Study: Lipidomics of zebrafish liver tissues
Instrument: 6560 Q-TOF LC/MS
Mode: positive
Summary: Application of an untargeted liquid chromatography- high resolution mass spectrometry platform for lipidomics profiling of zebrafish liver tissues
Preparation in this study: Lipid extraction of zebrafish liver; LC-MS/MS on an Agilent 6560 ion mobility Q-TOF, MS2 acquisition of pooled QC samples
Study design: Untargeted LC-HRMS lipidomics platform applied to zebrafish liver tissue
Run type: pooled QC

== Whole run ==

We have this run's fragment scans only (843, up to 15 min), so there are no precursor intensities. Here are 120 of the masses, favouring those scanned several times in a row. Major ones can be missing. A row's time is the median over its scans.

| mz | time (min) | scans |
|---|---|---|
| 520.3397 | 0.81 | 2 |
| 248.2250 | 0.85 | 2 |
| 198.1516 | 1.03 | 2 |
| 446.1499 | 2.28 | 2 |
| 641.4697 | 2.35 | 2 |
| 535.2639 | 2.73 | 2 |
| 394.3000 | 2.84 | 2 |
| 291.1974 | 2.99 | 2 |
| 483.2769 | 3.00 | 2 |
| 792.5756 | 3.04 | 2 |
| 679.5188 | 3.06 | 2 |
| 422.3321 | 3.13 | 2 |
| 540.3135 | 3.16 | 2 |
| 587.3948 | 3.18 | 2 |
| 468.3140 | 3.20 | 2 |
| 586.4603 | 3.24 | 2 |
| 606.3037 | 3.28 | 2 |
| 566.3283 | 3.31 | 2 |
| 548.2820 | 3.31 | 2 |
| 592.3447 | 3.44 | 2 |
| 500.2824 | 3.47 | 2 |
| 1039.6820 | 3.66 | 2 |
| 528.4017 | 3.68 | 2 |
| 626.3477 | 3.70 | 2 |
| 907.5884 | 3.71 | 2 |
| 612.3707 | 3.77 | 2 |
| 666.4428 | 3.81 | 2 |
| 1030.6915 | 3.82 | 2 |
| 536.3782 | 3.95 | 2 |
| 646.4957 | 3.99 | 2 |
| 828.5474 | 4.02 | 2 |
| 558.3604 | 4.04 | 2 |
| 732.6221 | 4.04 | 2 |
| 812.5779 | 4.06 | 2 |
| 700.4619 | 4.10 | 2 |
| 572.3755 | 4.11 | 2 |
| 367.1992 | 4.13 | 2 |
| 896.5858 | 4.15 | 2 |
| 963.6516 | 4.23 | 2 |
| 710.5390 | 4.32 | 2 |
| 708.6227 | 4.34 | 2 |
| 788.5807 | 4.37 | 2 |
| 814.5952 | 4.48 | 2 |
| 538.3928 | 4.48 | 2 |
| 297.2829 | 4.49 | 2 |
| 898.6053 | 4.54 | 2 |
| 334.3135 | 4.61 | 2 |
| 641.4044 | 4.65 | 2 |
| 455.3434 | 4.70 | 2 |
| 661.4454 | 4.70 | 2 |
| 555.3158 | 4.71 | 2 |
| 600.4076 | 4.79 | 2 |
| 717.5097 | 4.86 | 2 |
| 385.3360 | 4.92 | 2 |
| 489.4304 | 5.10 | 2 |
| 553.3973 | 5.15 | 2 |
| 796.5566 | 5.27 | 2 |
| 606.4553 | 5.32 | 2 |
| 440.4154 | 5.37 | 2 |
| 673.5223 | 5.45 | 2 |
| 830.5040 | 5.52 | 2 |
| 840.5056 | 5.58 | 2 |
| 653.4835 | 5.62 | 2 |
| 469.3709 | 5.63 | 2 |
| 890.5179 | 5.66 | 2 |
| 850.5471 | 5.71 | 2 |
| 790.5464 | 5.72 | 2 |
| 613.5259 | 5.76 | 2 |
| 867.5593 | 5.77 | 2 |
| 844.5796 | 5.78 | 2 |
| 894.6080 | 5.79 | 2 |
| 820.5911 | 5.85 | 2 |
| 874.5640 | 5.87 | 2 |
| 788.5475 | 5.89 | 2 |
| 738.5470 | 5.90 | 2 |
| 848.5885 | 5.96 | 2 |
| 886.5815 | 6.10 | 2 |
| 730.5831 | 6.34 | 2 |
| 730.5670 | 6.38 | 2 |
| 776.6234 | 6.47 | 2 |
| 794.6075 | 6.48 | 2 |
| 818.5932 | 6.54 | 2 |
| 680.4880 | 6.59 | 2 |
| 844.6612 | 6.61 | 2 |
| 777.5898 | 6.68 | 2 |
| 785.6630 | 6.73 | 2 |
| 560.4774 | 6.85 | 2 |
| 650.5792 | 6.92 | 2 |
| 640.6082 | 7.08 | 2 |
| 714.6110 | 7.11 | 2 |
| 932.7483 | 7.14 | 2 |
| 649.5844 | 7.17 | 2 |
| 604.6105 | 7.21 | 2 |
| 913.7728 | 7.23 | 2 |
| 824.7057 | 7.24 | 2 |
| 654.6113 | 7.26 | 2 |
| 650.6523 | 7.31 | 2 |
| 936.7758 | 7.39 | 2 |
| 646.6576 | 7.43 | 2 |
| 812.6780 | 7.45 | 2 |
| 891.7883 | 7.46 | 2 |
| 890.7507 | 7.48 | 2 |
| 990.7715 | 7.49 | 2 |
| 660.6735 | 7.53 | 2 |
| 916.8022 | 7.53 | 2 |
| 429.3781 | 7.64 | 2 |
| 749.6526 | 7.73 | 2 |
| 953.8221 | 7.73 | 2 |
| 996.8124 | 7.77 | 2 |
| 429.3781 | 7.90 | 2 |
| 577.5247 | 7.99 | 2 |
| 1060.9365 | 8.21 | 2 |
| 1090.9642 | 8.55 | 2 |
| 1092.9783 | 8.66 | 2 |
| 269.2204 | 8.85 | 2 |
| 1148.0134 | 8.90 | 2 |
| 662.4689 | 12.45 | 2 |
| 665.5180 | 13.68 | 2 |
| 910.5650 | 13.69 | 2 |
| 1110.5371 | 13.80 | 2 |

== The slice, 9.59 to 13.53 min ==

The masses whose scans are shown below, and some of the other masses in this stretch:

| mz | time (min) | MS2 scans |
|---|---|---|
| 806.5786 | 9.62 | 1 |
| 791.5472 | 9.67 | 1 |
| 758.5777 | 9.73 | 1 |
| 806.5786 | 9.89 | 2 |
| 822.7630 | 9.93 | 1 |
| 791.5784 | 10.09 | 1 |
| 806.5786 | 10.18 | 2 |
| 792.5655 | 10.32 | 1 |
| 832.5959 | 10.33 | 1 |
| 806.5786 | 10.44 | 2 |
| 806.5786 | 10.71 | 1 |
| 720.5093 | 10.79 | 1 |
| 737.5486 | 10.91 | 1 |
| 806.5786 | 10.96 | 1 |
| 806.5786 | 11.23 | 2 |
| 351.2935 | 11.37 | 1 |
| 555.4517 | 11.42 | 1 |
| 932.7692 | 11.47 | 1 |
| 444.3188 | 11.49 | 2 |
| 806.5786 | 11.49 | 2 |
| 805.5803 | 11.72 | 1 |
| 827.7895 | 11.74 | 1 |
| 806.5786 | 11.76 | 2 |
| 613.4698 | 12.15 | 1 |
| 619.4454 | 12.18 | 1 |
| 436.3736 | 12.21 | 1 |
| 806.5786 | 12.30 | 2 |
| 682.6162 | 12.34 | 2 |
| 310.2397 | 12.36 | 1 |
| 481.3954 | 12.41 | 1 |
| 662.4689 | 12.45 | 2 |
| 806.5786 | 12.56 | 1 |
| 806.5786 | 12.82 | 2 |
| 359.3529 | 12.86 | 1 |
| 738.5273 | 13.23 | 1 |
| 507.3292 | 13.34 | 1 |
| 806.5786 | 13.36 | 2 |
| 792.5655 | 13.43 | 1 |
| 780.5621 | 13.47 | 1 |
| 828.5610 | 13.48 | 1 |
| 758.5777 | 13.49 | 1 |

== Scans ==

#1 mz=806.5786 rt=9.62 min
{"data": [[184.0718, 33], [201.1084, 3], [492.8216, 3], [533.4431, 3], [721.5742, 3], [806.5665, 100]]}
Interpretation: phosphatidylcholine; PC 38:6; C46H80NO8P; [M+H]+.
Peak formulas, by exact mass:
- 806.5665 C46H81NO8P+ (precursor)

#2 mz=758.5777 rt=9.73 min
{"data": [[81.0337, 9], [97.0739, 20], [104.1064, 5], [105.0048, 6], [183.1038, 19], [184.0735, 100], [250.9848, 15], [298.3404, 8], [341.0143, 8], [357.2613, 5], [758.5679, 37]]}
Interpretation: Level 3: PC 34:2 | C42H80NO8P | [M+H]+.
Peak formulas, by exact mass:
- 81.0337 C5H5O+
- 104.1064 C5H14NO+
- 183.1038 C13H13N+•
- 184.0735 C5H15NO4P+
- 357.2613 C20H37O5+
- 758.5679 C42H81NO8P+ (precursor)

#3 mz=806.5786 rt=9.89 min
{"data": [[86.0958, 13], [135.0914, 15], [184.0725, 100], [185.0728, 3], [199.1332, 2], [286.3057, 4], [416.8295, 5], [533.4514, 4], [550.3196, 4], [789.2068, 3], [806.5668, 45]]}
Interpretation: Fragments are those of a phosphatidylcholine. Mass fits PC 38:6, C46H80NO8P, as [M+H]+. Sum composition; the individual chains are not resolved.
Peak formulas, by exact mass:
- 86.0958 C5H12N+
- 184.0725 C5H15NO4P+
- 806.5668 C46H81NO8P+ (precursor)

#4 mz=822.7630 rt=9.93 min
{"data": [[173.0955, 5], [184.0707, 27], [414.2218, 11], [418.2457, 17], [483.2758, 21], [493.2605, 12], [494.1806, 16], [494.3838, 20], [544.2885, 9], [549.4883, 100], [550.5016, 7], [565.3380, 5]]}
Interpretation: Likely formula C51H96O6 ([M+NH4]+, ion C51H100NO6+). Much of the strong signal is not assigned to this ion.

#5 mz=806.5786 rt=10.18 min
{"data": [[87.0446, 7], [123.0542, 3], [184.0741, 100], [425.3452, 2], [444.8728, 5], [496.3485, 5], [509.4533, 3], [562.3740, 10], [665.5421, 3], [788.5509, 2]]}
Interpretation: Lipid: PC 38:6 (C46H80NO8P, [M+H]+).
Peak formulas, by exact mass:
- 87.0446 C4H7O2+
- 184.0741 C5H15NO4P+

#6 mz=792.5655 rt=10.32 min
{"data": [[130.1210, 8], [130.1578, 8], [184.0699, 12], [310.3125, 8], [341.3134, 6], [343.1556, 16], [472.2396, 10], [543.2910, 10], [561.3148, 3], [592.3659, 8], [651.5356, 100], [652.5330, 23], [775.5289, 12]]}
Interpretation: Tentative composition C45H79NO8P+. A better scan would help confirm this. (p = 0.63).
Peak formulas, by exact mass:
- 651.5356 C43H71O4+
- 775.5289 C45H76O8P+ loss of NH3

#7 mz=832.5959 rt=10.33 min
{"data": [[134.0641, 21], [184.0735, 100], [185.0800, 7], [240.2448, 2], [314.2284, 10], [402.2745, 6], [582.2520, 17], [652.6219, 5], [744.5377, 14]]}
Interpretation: PC 40:7, C48H82NO8P, [M+H]+; phosphatidylcholine by its class-specific fragments.
Peak formulas, by exact mass:
- 184.0735 C5H15NO4P+
- 185.0800 C9H13O4+
- 402.2745 C21H41NO4P+

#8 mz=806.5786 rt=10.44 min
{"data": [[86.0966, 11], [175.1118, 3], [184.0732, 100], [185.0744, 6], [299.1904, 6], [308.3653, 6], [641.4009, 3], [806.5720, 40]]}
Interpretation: phosphatidylcholine; PC 38:6; C46H80NO8P; [M+H]+.
Peak formulas, by exact mass:
- 86.0966 C5H12N+
- 184.0732 C5H15NO4P+
- 806.5720 C46H81NO8P+ (precursor)

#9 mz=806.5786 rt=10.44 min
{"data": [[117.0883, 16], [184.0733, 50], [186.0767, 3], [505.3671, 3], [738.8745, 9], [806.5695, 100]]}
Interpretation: phosphatidylcholine; PC 38:6; C46H80NO8P; [M+H]+. Sum composition; the individual chains are not resolved.
Peak formulas, by exact mass:
- 184.0733 C5H15NO4P+
- 806.5695 C46H81NO8P+ (precursor)

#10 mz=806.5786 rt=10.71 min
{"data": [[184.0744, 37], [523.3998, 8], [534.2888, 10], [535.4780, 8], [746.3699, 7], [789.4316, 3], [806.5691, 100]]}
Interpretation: Fragments are those of a phosphatidylcholine. Mass fits PC 38:6, C46H80NO8P, as [M+H]+.

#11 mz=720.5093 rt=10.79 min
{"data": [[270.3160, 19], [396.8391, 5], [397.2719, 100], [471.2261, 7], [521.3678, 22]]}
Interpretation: Candidate ion formulas, none certain: C41H70NO9+, score 0.20.

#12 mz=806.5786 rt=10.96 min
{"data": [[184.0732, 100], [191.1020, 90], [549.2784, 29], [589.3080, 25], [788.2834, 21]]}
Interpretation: [M+H]+ of PC 38:6, C46H80NO8P (rule-based lipid annotation).
Peak formulas, by exact mass:
- 184.0732 C5H15NO4P+

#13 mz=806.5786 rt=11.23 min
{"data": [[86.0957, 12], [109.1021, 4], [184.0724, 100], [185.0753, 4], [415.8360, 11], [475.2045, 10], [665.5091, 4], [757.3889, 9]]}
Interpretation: Fragments are those of a phosphatidylcholine. Mass fits PC 38:6, C46H80NO8P, as [M+H]+.
Peak formulas, by exact mass:
- 86.0957 C5H12N+
- 109.1021 C8H13+
- 184.0724 C5H15NO4P+

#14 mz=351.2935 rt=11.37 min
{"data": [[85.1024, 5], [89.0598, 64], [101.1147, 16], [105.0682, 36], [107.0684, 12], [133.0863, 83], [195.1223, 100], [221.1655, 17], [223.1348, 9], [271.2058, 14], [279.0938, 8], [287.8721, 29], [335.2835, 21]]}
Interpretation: Fragments with one fitting formula: 133.0863 C6H13O3+, 89.0598 C4H9O2+. Possible markers: 133.0863 (polyethylene glycol unit), 89.0598 (polyethylene glycol unit).

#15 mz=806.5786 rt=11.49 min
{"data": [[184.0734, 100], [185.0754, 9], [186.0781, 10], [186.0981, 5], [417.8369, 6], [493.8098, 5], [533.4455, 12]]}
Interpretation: Lipid: PC 38:6 (C46H80NO8P, [M+H]+).
Peak formulas, by exact mass:
- 184.0734 C5H15NO4P+

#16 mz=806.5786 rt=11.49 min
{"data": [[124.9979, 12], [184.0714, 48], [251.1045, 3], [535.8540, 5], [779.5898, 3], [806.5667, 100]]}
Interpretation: [M+H]+ of PC 38:6, C46H80NO8P (rule-based lipid annotation). Only the total of carbons and double bonds is known.
Peak formulas, by exact mass:
- 251.1045 C10H20O5P+
- 806.5667 C46H81NO8P+ (precursor)

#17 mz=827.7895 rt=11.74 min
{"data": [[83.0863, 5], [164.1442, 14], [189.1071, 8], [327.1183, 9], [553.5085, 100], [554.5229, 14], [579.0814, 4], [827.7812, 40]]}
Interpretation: Fragments with one fitting formula: 164.1442 C11H18N+, 83.0863 C6H11+.

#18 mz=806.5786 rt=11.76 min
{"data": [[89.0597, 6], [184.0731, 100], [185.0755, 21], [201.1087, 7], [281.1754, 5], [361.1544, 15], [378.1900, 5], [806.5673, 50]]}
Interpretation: phosphatidylcholine; PC 38:6; C46H80NO8P; [M+H]+.
Peak formulas, by exact mass:
- 184.0731 C5H15NO4P+
- 281.1754 C16H25O4+
- 361.1544 C20H26O4P+
- 806.5673 C46H81NO8P+ (precursor)

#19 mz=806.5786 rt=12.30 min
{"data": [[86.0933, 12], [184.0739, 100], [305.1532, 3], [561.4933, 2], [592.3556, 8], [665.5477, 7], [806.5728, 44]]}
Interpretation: Level 3: PC 38:6 | C46H80NO8P | [M+H]+. Only the total of carbons and double bonds is known.
Peak formulas, by exact mass:
- 184.0739 C5H15NO4P+
- 806.5728 C46H81NO8P+ (precursor)

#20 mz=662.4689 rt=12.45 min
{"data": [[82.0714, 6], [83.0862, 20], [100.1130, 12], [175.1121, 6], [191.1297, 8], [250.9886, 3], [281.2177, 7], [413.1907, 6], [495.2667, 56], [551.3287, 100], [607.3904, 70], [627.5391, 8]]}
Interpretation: Fragments with one fitting formula: 100.1130 C6H14N+, 83.0862 C6H11+.

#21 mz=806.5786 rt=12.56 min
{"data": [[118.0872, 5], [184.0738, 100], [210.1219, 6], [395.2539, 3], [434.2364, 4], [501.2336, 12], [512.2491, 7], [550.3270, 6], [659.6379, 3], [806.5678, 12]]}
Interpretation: Level 3: PC 38:6 | C46H80NO8P | [M+H]+. Sum composition; the individual chains are not resolved.
Peak formulas, by exact mass:
- 184.0738 C5H15NO4P+
- 550.3270 C30H49NO6P+
- 806.5678 C46H81NO8P+ (precursor)

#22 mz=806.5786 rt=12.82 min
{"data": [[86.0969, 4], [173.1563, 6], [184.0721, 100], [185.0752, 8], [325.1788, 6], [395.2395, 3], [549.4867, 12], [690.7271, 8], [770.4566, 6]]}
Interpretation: Fragments are those of a phosphatidylcholine. Mass fits PC 38:6, C46H80NO8P, as [M+H]+. Only the total of carbons and double bonds is known.
Peak formulas, by exact mass:
- 86.0969 C5H12N+
- 184.0721 C5H15NO4P+
- 549.4867 C35H65O4+

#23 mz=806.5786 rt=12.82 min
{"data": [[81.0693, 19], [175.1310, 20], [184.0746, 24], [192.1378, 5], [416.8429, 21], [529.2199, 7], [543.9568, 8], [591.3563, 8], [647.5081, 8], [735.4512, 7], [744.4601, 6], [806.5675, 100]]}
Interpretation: PC 38:6, C46H80NO8P, [M+H]+; phosphatidylcholine by its class-specific fragments.
Peak formulas, by exact mass:
- 81.0693 C6H9+
- 184.0746 C12H10NO+
- 192.1378 C12H18NO+
- 806.5675 C46H81NO8P+ (precursor)

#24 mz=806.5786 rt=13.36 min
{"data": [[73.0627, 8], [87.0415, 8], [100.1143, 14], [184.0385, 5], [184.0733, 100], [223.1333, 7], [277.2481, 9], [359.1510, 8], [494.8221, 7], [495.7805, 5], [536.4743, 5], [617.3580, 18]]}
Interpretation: phosphatidylcholine; PC 38:6; C46H80NO8P; [M+H]+.
Peak formulas, by exact mass:
- 184.0385 C11H6NO2+
- 184.0733 C5H15NO4P+
- 223.1333 C13H19O3+

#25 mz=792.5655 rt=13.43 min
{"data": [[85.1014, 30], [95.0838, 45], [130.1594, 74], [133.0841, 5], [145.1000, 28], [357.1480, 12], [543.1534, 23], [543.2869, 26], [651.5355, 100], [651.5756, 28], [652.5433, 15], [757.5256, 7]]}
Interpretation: A weak lead: PE 40:6, C45H78NO8P, [M+H]+. A better scan would help confirm this. (p = 0.64).
Peak formulas, by exact mass:
- 85.1014 C6H13+
- 130.1594 C8H20N+
- 145.1000 C11H13+
- 651.5355 C43H71O4+
- 652.5433 C39H75NO4P+

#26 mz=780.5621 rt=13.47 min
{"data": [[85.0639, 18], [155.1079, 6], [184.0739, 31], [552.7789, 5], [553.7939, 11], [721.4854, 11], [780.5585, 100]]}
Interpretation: Likely formula C44H78NO8P ([M+H]+, ion C44H79NO8P+). (p = 0.81). Likely class: Glycerophospholipids. A better scan would help confirm this.
Peak formulas, by exact mass:
- 85.0639 C5H9O+
- 184.0739 C5H15NO4P+
- 780.5585 C44H79NO8P+ (precursor)

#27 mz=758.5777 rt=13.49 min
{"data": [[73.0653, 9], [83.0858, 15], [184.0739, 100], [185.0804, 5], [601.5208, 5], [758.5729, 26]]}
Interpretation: Level 3: PC 34:2 | C42H80NO8P | [M+H]+.
Peak formulas, by exact mass:
- 73.0653 C4H9O+
- 83.0858 C6H11+
- 184.0739 C5H15NO4P+
- 185.0804 C9H13O4+
- 601.5208 C39H69O4+
- 758.5729 C42H81NO8P+ (precursor)

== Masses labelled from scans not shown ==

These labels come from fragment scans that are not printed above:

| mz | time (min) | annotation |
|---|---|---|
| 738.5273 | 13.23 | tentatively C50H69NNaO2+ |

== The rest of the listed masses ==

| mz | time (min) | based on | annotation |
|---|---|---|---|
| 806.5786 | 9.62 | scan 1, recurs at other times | PC 38:6, C46H80NO8P [M+H]+ (perhaps background, or a peak's tail) |
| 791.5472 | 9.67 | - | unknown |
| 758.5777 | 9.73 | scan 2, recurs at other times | PC 34:2, C42H80NO8P [M+H]+ (perhaps background, or a peak's tail) |
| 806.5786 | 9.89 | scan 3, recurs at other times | PC 38:6, C46H80NO8P [M+H]+ (perhaps background, or a peak's tail) |
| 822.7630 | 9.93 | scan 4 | probably C51H96O6 [M+NH4]+ (the spectrum may be mixed) |
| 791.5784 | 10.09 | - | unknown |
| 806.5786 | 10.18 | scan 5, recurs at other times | PC 38:6, C46H80NO8P [M+H]+ (perhaps background, or a peak's tail) |
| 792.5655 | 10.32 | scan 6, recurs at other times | tentatively C45H79NO8P+ (perhaps background, or a peak's tail) |
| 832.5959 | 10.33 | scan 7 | PC 40:7, C48H82NO8P [M+H]+ |
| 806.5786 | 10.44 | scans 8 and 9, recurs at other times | PC 38:6, C46H80NO8P [M+H]+ (perhaps background, or a peak's tail) |
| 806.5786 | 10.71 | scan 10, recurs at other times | PC 38:6, C46H80NO8P [M+H]+ (perhaps background, or a peak's tail) |
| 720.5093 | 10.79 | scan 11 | unknown |
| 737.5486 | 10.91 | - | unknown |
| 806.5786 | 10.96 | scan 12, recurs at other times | PC 38:6, C46H80NO8P [M+H]+ (perhaps background, or a peak's tail) |
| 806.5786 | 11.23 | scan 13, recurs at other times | PC 38:6, C46H80NO8P [M+H]+ (perhaps background, or a peak's tail) |
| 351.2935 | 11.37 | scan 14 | unknown |
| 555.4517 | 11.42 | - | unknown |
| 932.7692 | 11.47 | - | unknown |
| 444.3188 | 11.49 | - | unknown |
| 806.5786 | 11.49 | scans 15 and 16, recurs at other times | PC 38:6, C46H80NO8P [M+H]+ (perhaps background, or a peak's tail) |
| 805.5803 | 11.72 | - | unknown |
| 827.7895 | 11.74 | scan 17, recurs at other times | unknown (perhaps background, or a peak's tail) |
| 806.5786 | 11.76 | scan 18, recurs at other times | PC 38:6, C46H80NO8P [M+H]+ (perhaps background, or a peak's tail) |
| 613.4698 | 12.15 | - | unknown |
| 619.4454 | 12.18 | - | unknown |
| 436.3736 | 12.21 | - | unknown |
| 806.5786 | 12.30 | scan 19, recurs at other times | PC 38:6, C46H80NO8P [M+H]+ (perhaps background, or a peak's tail) |
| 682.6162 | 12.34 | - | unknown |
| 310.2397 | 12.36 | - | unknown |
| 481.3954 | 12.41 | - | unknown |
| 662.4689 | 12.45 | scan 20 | unknown |
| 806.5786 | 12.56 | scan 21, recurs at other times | PC 38:6, C46H80NO8P [M+H]+ (perhaps background, or a peak's tail) |
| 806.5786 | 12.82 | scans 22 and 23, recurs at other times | PC 38:6, C46H80NO8P [M+H]+ (perhaps background, or a peak's tail) |
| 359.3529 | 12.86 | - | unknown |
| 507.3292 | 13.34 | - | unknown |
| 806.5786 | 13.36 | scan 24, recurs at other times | PC 38:6, C46H80NO8P [M+H]+ (perhaps background, or a peak's tail) |
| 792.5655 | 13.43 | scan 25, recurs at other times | tentatively PE 40:6, C45H78NO8P [M+H]+ (perhaps background, or a peak's tail) |
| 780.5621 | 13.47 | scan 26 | probably C44H78NO8P [M+H]+ |
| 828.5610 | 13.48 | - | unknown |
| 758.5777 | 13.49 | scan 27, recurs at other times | PC 34:2, C42H80NO8P [M+H]+ (perhaps background, or a peak's tail) |